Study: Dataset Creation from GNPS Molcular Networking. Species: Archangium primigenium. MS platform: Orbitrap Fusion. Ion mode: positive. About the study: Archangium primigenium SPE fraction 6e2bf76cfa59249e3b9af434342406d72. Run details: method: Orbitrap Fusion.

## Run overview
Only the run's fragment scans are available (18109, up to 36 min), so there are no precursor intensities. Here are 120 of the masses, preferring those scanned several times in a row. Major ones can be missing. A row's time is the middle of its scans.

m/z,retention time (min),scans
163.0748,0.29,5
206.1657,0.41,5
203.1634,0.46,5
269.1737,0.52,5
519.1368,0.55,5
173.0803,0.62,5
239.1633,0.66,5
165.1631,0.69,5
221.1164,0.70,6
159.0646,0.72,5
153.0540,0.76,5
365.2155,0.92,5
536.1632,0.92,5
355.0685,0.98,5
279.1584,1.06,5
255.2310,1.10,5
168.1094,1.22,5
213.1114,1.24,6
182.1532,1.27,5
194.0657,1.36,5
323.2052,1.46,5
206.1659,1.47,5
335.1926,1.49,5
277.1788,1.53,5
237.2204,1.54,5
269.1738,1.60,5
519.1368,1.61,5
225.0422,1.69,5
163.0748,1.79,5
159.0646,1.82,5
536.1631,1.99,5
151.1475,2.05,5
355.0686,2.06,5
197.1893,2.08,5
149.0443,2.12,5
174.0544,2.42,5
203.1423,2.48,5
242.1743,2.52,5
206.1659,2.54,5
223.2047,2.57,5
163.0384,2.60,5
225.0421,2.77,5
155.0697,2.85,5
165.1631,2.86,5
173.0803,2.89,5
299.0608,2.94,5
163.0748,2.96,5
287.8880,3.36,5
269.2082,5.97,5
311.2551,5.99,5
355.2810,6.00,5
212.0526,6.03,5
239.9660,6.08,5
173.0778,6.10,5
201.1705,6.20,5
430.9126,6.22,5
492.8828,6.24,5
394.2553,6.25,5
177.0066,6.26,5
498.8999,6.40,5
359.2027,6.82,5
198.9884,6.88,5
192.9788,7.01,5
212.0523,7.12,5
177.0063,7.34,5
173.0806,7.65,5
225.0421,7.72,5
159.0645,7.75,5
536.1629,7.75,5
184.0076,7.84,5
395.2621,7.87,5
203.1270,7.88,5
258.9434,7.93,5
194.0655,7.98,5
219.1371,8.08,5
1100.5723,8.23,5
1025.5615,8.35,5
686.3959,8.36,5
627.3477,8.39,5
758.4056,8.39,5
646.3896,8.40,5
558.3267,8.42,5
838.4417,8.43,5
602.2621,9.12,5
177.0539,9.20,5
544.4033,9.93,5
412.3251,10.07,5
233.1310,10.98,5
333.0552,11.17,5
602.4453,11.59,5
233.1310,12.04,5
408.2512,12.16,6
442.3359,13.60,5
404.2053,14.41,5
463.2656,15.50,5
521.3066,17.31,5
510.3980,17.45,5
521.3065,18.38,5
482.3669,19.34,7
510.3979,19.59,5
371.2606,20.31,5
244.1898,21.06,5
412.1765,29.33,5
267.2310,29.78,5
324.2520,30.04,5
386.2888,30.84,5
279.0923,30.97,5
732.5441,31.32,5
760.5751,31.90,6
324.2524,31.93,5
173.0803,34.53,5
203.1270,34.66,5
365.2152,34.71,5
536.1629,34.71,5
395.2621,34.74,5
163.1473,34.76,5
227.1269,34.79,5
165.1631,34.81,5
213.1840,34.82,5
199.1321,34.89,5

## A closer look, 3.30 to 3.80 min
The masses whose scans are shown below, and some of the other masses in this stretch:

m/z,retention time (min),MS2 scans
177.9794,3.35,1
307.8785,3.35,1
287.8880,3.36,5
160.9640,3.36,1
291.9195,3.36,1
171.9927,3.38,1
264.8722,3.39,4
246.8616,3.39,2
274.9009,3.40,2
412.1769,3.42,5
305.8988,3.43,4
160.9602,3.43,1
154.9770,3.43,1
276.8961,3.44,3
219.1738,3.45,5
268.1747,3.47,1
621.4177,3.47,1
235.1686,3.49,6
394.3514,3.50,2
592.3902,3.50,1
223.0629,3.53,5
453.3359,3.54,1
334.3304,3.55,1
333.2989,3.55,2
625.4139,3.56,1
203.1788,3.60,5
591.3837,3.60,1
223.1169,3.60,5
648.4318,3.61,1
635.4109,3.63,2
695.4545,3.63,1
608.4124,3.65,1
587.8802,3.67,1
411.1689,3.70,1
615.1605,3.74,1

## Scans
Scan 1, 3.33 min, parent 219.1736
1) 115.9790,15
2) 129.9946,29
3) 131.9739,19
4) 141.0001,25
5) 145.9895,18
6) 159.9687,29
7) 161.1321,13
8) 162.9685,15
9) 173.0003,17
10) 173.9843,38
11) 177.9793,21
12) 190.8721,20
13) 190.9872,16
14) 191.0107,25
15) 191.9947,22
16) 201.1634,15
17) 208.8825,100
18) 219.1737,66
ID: Ion formula probably C15H23O+. Some main peaks are unassigned, so the spectrum may be mixed.

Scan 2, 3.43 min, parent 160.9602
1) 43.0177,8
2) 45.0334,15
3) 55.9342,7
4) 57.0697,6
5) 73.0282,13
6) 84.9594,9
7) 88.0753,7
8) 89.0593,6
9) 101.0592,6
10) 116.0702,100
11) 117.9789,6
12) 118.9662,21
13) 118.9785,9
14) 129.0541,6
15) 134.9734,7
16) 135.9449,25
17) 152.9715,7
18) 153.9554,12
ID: Unassigned.

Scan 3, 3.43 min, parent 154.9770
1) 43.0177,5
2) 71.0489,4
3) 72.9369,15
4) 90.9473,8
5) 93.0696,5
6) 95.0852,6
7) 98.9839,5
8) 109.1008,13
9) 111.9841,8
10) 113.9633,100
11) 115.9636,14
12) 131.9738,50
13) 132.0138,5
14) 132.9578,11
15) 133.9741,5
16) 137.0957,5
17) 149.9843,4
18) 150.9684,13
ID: Likely iron adduct ion: FeC3H5N3O+. (p = 0.96)

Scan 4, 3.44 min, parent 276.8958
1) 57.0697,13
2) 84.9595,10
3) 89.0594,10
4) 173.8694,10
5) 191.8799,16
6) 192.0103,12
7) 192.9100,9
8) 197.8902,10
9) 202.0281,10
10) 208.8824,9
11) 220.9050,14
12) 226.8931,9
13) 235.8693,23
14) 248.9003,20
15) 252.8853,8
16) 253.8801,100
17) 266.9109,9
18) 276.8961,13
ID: Reads as inorganic or metal-containing ion. (p = 0.80)

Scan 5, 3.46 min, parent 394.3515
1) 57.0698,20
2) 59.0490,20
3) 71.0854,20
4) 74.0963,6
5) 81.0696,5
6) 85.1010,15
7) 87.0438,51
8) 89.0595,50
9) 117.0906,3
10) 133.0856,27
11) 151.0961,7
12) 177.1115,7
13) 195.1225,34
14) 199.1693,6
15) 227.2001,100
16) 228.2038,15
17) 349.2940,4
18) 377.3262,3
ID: Ion formula probably C21H48NO5+. (p = 0.84).
Annotated peaks:
57.0698 C4H9+
59.0490 C3H7O+
71.0854 C5H11+
81.0696 C6H9+
85.1010 C6H13+
87.0438 C4H7O2+
151.0961 C6H15O4+
195.1225 C8H19O5+
199.1693 C12H23O2+
349.2940 C19H41O5+ loss of C2H7N

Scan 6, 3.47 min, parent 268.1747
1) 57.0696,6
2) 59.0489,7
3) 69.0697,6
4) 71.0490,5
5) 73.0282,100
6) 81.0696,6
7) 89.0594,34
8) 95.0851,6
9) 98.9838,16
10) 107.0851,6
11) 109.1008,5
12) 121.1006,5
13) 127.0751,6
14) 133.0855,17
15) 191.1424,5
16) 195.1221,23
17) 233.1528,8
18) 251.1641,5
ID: C11H26NO6+; most likely C11H22O6 as [M+NH4]+. No structure assigned. (p = 0.98).
Annotated peaks:
57.0696 C4H9+
59.0489 C3H7O+
69.0697 C5H9+
71.0490 C4H7O+
73.0282 C3H5O2+
81.0696 C6H9+
89.0594 C4H9O2+
95.0851 C7H11+
107.0851 C8H11+
109.1008 C8H13+
121.1006 C9H13+
127.0751 C7H11O2+
195.1221 C8H19O5+ loss of C3H7NO

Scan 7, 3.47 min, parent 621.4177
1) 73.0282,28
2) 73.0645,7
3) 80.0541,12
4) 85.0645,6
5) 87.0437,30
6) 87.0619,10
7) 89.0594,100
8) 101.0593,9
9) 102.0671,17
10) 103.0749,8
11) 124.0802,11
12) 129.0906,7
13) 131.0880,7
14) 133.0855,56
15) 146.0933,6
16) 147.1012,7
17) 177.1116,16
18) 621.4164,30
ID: Low-mass fragments fit 147.1012 C7H15O3+, 129.0906 C7H13O2+, 103.0749 C5H11O2+, 101.0593 C5H9O2+, 89.0594 C4H9O2+, 87.0437 C4H7O2+, 85.0645 C5H9O+, 73.0645 C4H9O+, 73.0282 C3H5O2+. Often a marker: 89.0594 (polyethylene glycol unit); isomers are possible. Formula candidates: C32H61O11+, score 0.24.

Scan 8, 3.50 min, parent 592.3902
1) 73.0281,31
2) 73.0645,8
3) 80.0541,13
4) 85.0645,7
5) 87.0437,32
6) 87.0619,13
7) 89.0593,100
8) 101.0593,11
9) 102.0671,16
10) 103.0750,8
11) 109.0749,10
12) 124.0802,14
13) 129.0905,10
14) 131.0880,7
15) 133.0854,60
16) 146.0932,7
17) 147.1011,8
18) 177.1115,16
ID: Low-mass fragments fit 147.1011 C7H15O3+, 129.0905 C7H13O2+, 103.0750 C5H11O2+, 101.0593 C5H9O2+, 89.0593 C4H9O2+, 87.0437 C4H7O2+, 85.0645 C5H9O+, 73.0645 C4H9O+, 73.0281 C3H5O2+. Often a marker: 89.0593 (polyethylene glycol unit); isomers are possible.

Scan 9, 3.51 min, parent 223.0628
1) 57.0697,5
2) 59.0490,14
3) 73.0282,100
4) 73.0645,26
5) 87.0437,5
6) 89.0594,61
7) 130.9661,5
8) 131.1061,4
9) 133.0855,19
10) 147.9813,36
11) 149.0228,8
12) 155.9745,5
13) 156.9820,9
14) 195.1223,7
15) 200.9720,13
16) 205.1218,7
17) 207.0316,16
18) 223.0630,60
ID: Low-mass fragments fit 89.0594 C4H9O2+, 73.0645 C4H9O+, 73.0282 C3H5O2+, 59.0490 C3H7O+, 57.0697 C4H9+. Often a marker: 89.0594 (polyethylene glycol unit); isomers are possible.

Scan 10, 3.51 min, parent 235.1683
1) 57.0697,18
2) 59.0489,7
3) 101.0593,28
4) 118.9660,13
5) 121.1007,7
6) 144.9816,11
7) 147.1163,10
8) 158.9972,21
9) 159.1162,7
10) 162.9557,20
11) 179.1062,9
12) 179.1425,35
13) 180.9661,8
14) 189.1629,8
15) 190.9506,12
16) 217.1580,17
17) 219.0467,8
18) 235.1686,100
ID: C15H23O2+; most likely C15H22O2 as [M+H]+. No structure assigned. (p = 0.78).
Annotated peaks:
57.0697 C4H9+
59.0489 C3H7O+
101.0593 C5H9O2+
121.1007 C9H13+
147.1163 C11H15+ loss of C4H8O2
159.1162 C12H15+ loss of C3H8O2
179.1062 C11H15O2+ loss of C4H8
179.1425 C12H19O+ loss of C3H4O
189.1629 C14H21+ loss of CH2O2
217.1580 C15H21O+ loss of H2O
235.1686 C15H23O2+ (precursor)

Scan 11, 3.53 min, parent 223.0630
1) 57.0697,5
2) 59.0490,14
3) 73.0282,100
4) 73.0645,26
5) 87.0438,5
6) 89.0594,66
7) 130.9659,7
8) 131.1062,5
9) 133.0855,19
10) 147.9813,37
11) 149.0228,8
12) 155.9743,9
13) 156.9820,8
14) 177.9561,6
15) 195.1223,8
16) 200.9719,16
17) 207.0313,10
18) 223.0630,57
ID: Low-mass fragments fit 131.1062 C7H15O2+, 89.0594 C4H9O2+, 87.0438 C4H7O2+, 73.0645 C4H9O+, 73.0282 C3H5O2+, 59.0490 C3H7O+, 57.0697 C4H9+. Often a marker: 89.0594 (polyethylene glycol unit); isomers are possible.

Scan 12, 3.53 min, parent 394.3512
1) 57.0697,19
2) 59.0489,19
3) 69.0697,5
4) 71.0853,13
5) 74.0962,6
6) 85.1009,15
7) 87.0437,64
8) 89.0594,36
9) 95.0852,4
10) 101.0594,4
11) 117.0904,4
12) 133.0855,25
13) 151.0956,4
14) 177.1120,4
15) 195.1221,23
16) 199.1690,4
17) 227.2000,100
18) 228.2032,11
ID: Ion formula probably C21H48NO5+. (p = 0.84).
Annotated peaks:
57.0697 C4H9+
59.0489 C3H7O+
69.0697 C5H9+
71.0853 C5H11+
85.1009 C6H13+
87.0437 C4H7O2+
101.0594 C5H9O2+
151.0956 C6H15O4+
195.1221 C8H19O5+
199.1690 C12H23O2+

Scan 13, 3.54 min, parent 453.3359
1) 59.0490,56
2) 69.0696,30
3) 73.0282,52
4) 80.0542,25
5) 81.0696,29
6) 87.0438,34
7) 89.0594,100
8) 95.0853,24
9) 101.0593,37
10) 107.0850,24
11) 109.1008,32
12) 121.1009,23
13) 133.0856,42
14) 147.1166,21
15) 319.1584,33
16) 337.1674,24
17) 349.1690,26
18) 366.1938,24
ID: Low-mass fragments fit 147.1166 C11H15+, 121.1009 C9H13+, 109.1008 C8H13+, 107.0850 C8H11+, 101.0593 C5H9O2+, 95.0853 C7H11+, 89.0594 C4H9O2+, 87.0438 C4H7O2+, 81.0696 C6H9+, 73.0282 C3H5O2+, 69.0696 C5H9+, 59.0490 C3H7O+. Often a marker: 89.0594 (polyethylene glycol unit); isomers are possible.

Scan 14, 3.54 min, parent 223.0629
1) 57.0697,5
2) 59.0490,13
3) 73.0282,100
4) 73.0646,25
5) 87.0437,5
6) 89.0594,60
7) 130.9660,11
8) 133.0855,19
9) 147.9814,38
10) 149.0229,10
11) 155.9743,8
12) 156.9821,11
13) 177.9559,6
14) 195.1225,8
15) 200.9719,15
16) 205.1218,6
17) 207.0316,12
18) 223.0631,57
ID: Low-mass fragments fit 89.0594 C4H9O2+, 87.0437 C4H7O2+, 73.0646 C4H9O+, 73.0282 C3H5O2+, 59.0490 C3H7O+, 57.0697 C4H9+. Often a marker: 89.0594 (polyethylene glycol unit); isomers are possible.

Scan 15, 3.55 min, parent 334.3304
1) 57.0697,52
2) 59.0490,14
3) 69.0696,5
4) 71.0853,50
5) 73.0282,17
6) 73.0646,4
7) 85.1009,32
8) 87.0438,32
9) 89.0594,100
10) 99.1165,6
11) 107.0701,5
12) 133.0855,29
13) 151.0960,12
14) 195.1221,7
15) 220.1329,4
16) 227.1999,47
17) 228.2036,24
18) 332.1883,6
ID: C19H44NO3+; most likely C19H40O3 as [M+NH4]+. No structure assigned. (p = 0.79).
Candidates for C19H40O3 [M+NH4]+, with the chance of each:
2-(2-pentadecoxyethoxy)ethanol, CCCCCCCCCCCCCCCOCCOCCO 0.46
other 0.54
Annotated peaks:
57.0697 C4H9+
59.0490 C3H7O+
69.0696 C5H9+
71.0853 C5H11+
73.0282 C3H5O2+
73.0646 C4H9O+
85.1009 C6H13+
87.0438 C4H7O2+
99.1165 C7H15+
107.0701 C4H11O3+

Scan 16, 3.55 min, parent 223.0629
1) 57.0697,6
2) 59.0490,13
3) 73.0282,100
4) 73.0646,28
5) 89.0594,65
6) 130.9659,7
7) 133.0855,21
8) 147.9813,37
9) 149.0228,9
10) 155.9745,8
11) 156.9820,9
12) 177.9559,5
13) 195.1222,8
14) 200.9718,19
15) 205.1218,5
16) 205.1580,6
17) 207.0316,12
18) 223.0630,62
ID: Low-mass fragments fit 89.0594 C4H9O2+, 73.0646 C4H9O+, 73.0282 C3H5O2+, 59.0490 C3H7O+, 57.0697 C4H9+. Often a marker: 89.0594 (polyethylene glycol unit); isomers are possible.

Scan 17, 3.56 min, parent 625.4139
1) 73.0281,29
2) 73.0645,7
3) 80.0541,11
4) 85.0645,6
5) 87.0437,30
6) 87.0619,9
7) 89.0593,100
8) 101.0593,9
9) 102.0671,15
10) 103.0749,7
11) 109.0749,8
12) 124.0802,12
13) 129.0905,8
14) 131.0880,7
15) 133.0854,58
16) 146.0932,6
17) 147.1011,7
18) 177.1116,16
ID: Low-mass fragments fit 147.1011 C7H15O3+, 129.0905 C7H13O2+, 103.0749 C5H11O2+, 101.0593 C5H9O2+, 89.0593 C4H9O2+, 87.0437 C4H7O2+, 85.0645 C5H9O+, 73.0645 C4H9O+, 73.0281 C3H5O2+. Often a marker: 89.0593 (polyethylene glycol unit); isomers are possible. Formula candidates: C32H65O7S2+, score 0.35; C31H61O12+, score 0.28.

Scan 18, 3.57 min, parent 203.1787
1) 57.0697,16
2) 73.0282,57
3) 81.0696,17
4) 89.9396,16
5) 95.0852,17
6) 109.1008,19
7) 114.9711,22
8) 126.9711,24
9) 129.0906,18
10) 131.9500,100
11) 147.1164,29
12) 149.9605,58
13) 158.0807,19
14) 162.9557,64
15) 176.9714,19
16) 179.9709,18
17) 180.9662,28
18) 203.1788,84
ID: Ion formula C15H23+; adduct and structure open. Some main peaks are unassigned, so the spectrum may be mixed.

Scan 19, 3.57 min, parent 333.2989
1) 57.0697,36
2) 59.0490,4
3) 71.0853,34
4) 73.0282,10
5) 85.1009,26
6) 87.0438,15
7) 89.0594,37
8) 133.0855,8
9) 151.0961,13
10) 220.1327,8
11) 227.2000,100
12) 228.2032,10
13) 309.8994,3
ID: Ion formula C19H41O4+; adduct and structure open. (p = 0.98).
Annotated peaks:
57.0697 C4H9+
59.0490 C3H7O+
71.0853 C5H11+
73.0282 C3H5O2+
85.1009 C6H13+
87.0438 C4H7O2+
151.0961 C6H15O4+

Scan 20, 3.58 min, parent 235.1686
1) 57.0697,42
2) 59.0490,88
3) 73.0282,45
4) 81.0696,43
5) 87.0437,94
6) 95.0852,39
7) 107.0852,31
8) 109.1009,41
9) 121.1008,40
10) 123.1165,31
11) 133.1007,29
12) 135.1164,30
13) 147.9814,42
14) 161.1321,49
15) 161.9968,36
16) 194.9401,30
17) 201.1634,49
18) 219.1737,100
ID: C15H23O2+; most likely C15H22O2 as [M+H]+. No structure assigned. (p = 0.86).
Annotated peaks:
57.0697 C4H9+
59.0490 C3H7O+
73.0282 C3H5O2+
81.0696 C6H9+
87.0437 C4H7O2+
95.0852 C7H11+
107.0852 C8H11+
109.1009 C8H13+
121.1008 C9H13+
123.1165 C9H15+
135.1164 C10H15+
161.1321 C12H17+ loss of C3H6O2

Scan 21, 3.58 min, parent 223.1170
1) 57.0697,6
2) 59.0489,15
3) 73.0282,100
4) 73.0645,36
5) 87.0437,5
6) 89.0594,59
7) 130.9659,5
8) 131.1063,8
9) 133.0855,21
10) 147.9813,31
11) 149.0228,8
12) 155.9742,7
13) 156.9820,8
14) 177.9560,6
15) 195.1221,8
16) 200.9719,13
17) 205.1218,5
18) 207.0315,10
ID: [M+H]+ of C9H18O6; best candidate, uncertain: 2-[2-[2-(2-hydroxyethoxy)ethoxy]ethoxy]ethyl formate, O=COCCOCCOCCOCCO. (p = 0.50).
Candidates for C9H18O6 [M+H]+, with the chance of each:
2-[2-[2-(2-hydroxyethoxy)ethoxy]ethoxy]ethyl formate, O=COCCOCCOCCOCCO 0.50
other 0.50
Annotated peaks:
57.0697 C4H9+
59.0489 C3H7O+
73.0282 C3H5O2+
73.0645 C4H9O+
87.0437 C4H7O2+
89.0594 C4H9O2+
131.1063 C7H15O2+ loss of C2H4O4
195.1221 C8H19O5+ loss of CO

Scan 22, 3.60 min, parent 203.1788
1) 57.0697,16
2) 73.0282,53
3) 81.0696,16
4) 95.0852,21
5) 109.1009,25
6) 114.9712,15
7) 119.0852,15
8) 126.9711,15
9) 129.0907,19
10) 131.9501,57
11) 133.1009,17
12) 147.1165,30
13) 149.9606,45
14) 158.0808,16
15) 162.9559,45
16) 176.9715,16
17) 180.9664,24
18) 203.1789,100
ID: Ion formula C15H23+; adduct and structure open. Some main peaks are unassigned, so the spectrum may be mixed.

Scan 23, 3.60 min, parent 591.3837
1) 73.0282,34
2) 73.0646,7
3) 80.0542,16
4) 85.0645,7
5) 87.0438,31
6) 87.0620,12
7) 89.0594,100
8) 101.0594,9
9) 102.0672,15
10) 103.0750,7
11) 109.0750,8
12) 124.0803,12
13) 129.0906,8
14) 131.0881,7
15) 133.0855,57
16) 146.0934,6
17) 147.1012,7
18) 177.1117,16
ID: Low-mass fragments fit 147.1012 C7H15O3+, 129.0906 C7H13O2+, 103.0750 C5H11O2+, 101.0594 C5H9O2+, 89.0594 C4H9O2+, 87.0438 C4H7O2+, 85.0645 C5H9O+, 73.0646 C4H9O+, 73.0282 C3H5O2+. Often a marker: 89.0594 (polyethylene glycol unit); isomers are possible. Formula candidates: C29H55N2O10+, score 0.12; C32H56NaO8+, score 0.09.

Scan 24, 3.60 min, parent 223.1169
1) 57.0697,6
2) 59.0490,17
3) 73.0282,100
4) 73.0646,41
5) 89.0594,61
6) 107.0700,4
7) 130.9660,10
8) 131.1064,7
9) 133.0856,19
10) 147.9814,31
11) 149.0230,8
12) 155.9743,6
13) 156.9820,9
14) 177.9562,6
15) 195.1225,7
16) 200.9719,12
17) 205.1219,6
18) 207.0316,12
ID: [M+H]+ of C9H18O6; best candidate, uncertain: 2-[2-[2-(2-hydroxyethoxy)ethoxy]ethoxy]ethyl formate, O=COCCOCCOCCOCCO. (p = 0.50).
Candidates for C9H18O6 [M+H]+, with the chance of each:
2-[2-[2-(2-hydroxyethoxy)ethoxy]ethoxy]ethyl formate, O=COCCOCCOCCOCCO 0.50
other 0.50
Annotated peaks:
57.0697 C4H9+
59.0490 C3H7O+
73.0282 C3H5O2+
73.0646 C4H9O+
89.0594 C4H9O2+
107.0700 C4H11O3+
131.1064 C7H15O2+ loss of C2H4O4
195.1225 C8H19O5+ loss of CO

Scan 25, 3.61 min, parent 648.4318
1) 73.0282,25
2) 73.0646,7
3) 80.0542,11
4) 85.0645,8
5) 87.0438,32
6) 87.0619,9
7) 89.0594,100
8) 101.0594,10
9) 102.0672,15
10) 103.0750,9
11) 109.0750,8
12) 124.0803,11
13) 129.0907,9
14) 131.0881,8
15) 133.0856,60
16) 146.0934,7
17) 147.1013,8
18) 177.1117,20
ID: Low-mass fragments fit 147.1013 C7H15O3+, 129.0907 C7H13O2+, 103.0750 C5H11O2+, 101.0594 C5H9O2+, 89.0594 C4H9O2+, 87.0438 C4H7O2+, 85.0645 C5H9O+, 73.0646 C4H9O+, 73.0282 C3H5O2+. Often a marker: 89.0594 (polyethylene glycol unit); isomers are possible.

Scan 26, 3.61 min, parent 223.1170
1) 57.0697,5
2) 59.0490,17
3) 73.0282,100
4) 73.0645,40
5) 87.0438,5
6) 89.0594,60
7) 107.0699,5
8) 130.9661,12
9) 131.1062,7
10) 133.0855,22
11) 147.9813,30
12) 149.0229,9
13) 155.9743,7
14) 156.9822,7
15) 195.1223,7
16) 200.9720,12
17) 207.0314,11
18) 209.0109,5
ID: [M+H]+ of C9H18O6; best candidate, uncertain: 2-[2-[2-(2-hydroxyethoxy)ethoxy]ethoxy]ethyl formate, O=COCCOCCOCCOCCO. (p = 0.50).
Candidates for C9H18O6 [M+H]+, with the chance of each:
2-[2-[2-(2-hydroxyethoxy)ethoxy]ethoxy]ethyl formate, O=COCCOCCOCCOCCO 0.50
other 0.50
Annotated peaks:
57.0697 C4H9+
59.0490 C3H7O+
73.0282 C3H5O2+
73.0645 C4H9O+
87.0438 C4H7O2+
89.0594 C4H9O2+
107.0699 C4H11O3+
131.1062 C7H15O2+ loss of C2H4O4
195.1223 C8H19O5+ loss of CO

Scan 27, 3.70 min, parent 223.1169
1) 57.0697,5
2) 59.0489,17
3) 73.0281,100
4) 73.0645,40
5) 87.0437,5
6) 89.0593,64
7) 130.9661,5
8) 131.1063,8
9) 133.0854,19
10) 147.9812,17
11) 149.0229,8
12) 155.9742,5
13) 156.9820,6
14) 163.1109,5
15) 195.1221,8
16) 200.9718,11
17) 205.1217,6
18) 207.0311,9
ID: [M+H]+ of C9H18O6; best candidate, uncertain: 2-[2-[2-(2-hydroxyethoxy)ethoxy]ethoxy]ethyl formate, O=COCCOCCOCCOCCO. (p = 0.50).
Candidates for C9H18O6 [M+H]+, with the chance of each:
2-[2-[2-(2-hydroxyethoxy)ethoxy]ethoxy]ethyl formate, O=COCCOCCOCCOCCO 0.50
other 0.50
Annotated peaks:
57.0697 C4H9+
59.0489 C3H7O+
73.0281 C3H5O2+
73.0645 C4H9O+
87.0437 C4H7O2+
89.0593 C4H9O2+
131.1063 C7H15O2+ loss of C2H4O4
195.1221 C8H19O5+ loss of CO

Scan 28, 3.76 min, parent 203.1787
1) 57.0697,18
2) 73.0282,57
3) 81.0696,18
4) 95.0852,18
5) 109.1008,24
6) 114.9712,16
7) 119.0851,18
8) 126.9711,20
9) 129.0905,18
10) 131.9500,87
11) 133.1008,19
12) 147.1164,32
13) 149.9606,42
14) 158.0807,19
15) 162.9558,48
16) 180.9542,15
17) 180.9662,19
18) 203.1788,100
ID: Ion formula C15H23+; adduct and structure open. Some main peaks are unassigned, so the spectrum may be mixed.

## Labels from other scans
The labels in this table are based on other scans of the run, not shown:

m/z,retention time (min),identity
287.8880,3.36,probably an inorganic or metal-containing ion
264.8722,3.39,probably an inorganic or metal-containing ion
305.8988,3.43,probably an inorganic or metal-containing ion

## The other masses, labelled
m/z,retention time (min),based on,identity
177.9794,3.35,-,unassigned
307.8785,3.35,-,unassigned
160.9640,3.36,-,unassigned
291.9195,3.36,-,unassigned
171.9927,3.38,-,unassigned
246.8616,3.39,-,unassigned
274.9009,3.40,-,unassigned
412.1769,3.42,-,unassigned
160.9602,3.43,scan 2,unassigned
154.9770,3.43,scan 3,probably an iron adduct ion
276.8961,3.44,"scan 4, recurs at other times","probably an inorganic or metal-containing ion (perhaps background, or a peak's tail)"
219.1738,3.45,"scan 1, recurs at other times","tentatively C15H23O+ (the spectrum may be mixed) (perhaps background, or a peak's tail)"
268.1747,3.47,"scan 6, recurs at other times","probably C11H22O6 [M+NH4]+ (perhaps background, or a peak's tail)"
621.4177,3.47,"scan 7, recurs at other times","unassigned (perhaps background, or a peak's tail)"
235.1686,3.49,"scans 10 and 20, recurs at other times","probably C15H22O2 [M+H]+ (perhaps background, or a peak's tail)"
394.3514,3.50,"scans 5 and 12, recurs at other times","tentatively C21H48NO5+ (perhaps background, or a peak's tail)"
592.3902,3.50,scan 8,unassigned
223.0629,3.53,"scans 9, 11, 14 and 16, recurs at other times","unassigned (perhaps background, or a peak's tail)"
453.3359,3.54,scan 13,unassigned
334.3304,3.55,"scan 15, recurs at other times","probably C19H40O3 [M+NH4]+ (perhaps background, or a peak's tail)"
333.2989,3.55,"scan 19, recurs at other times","C19H41O4+ (perhaps background, or a peak's tail)"
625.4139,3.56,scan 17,unassigned
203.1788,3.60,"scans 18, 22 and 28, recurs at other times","probably C15H23+ (the spectrum may be mixed) (perhaps background, or a peak's tail)"
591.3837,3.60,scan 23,unassigned
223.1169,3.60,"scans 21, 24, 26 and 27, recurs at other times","tentatively 2-[2-[2-(2-hydroxyethoxy)ethoxy]ethoxy]ethyl formate, C9H18O6 [M+H]+, usually a lab contaminant (perhaps background, or a peak's tail)"
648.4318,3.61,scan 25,unassigned
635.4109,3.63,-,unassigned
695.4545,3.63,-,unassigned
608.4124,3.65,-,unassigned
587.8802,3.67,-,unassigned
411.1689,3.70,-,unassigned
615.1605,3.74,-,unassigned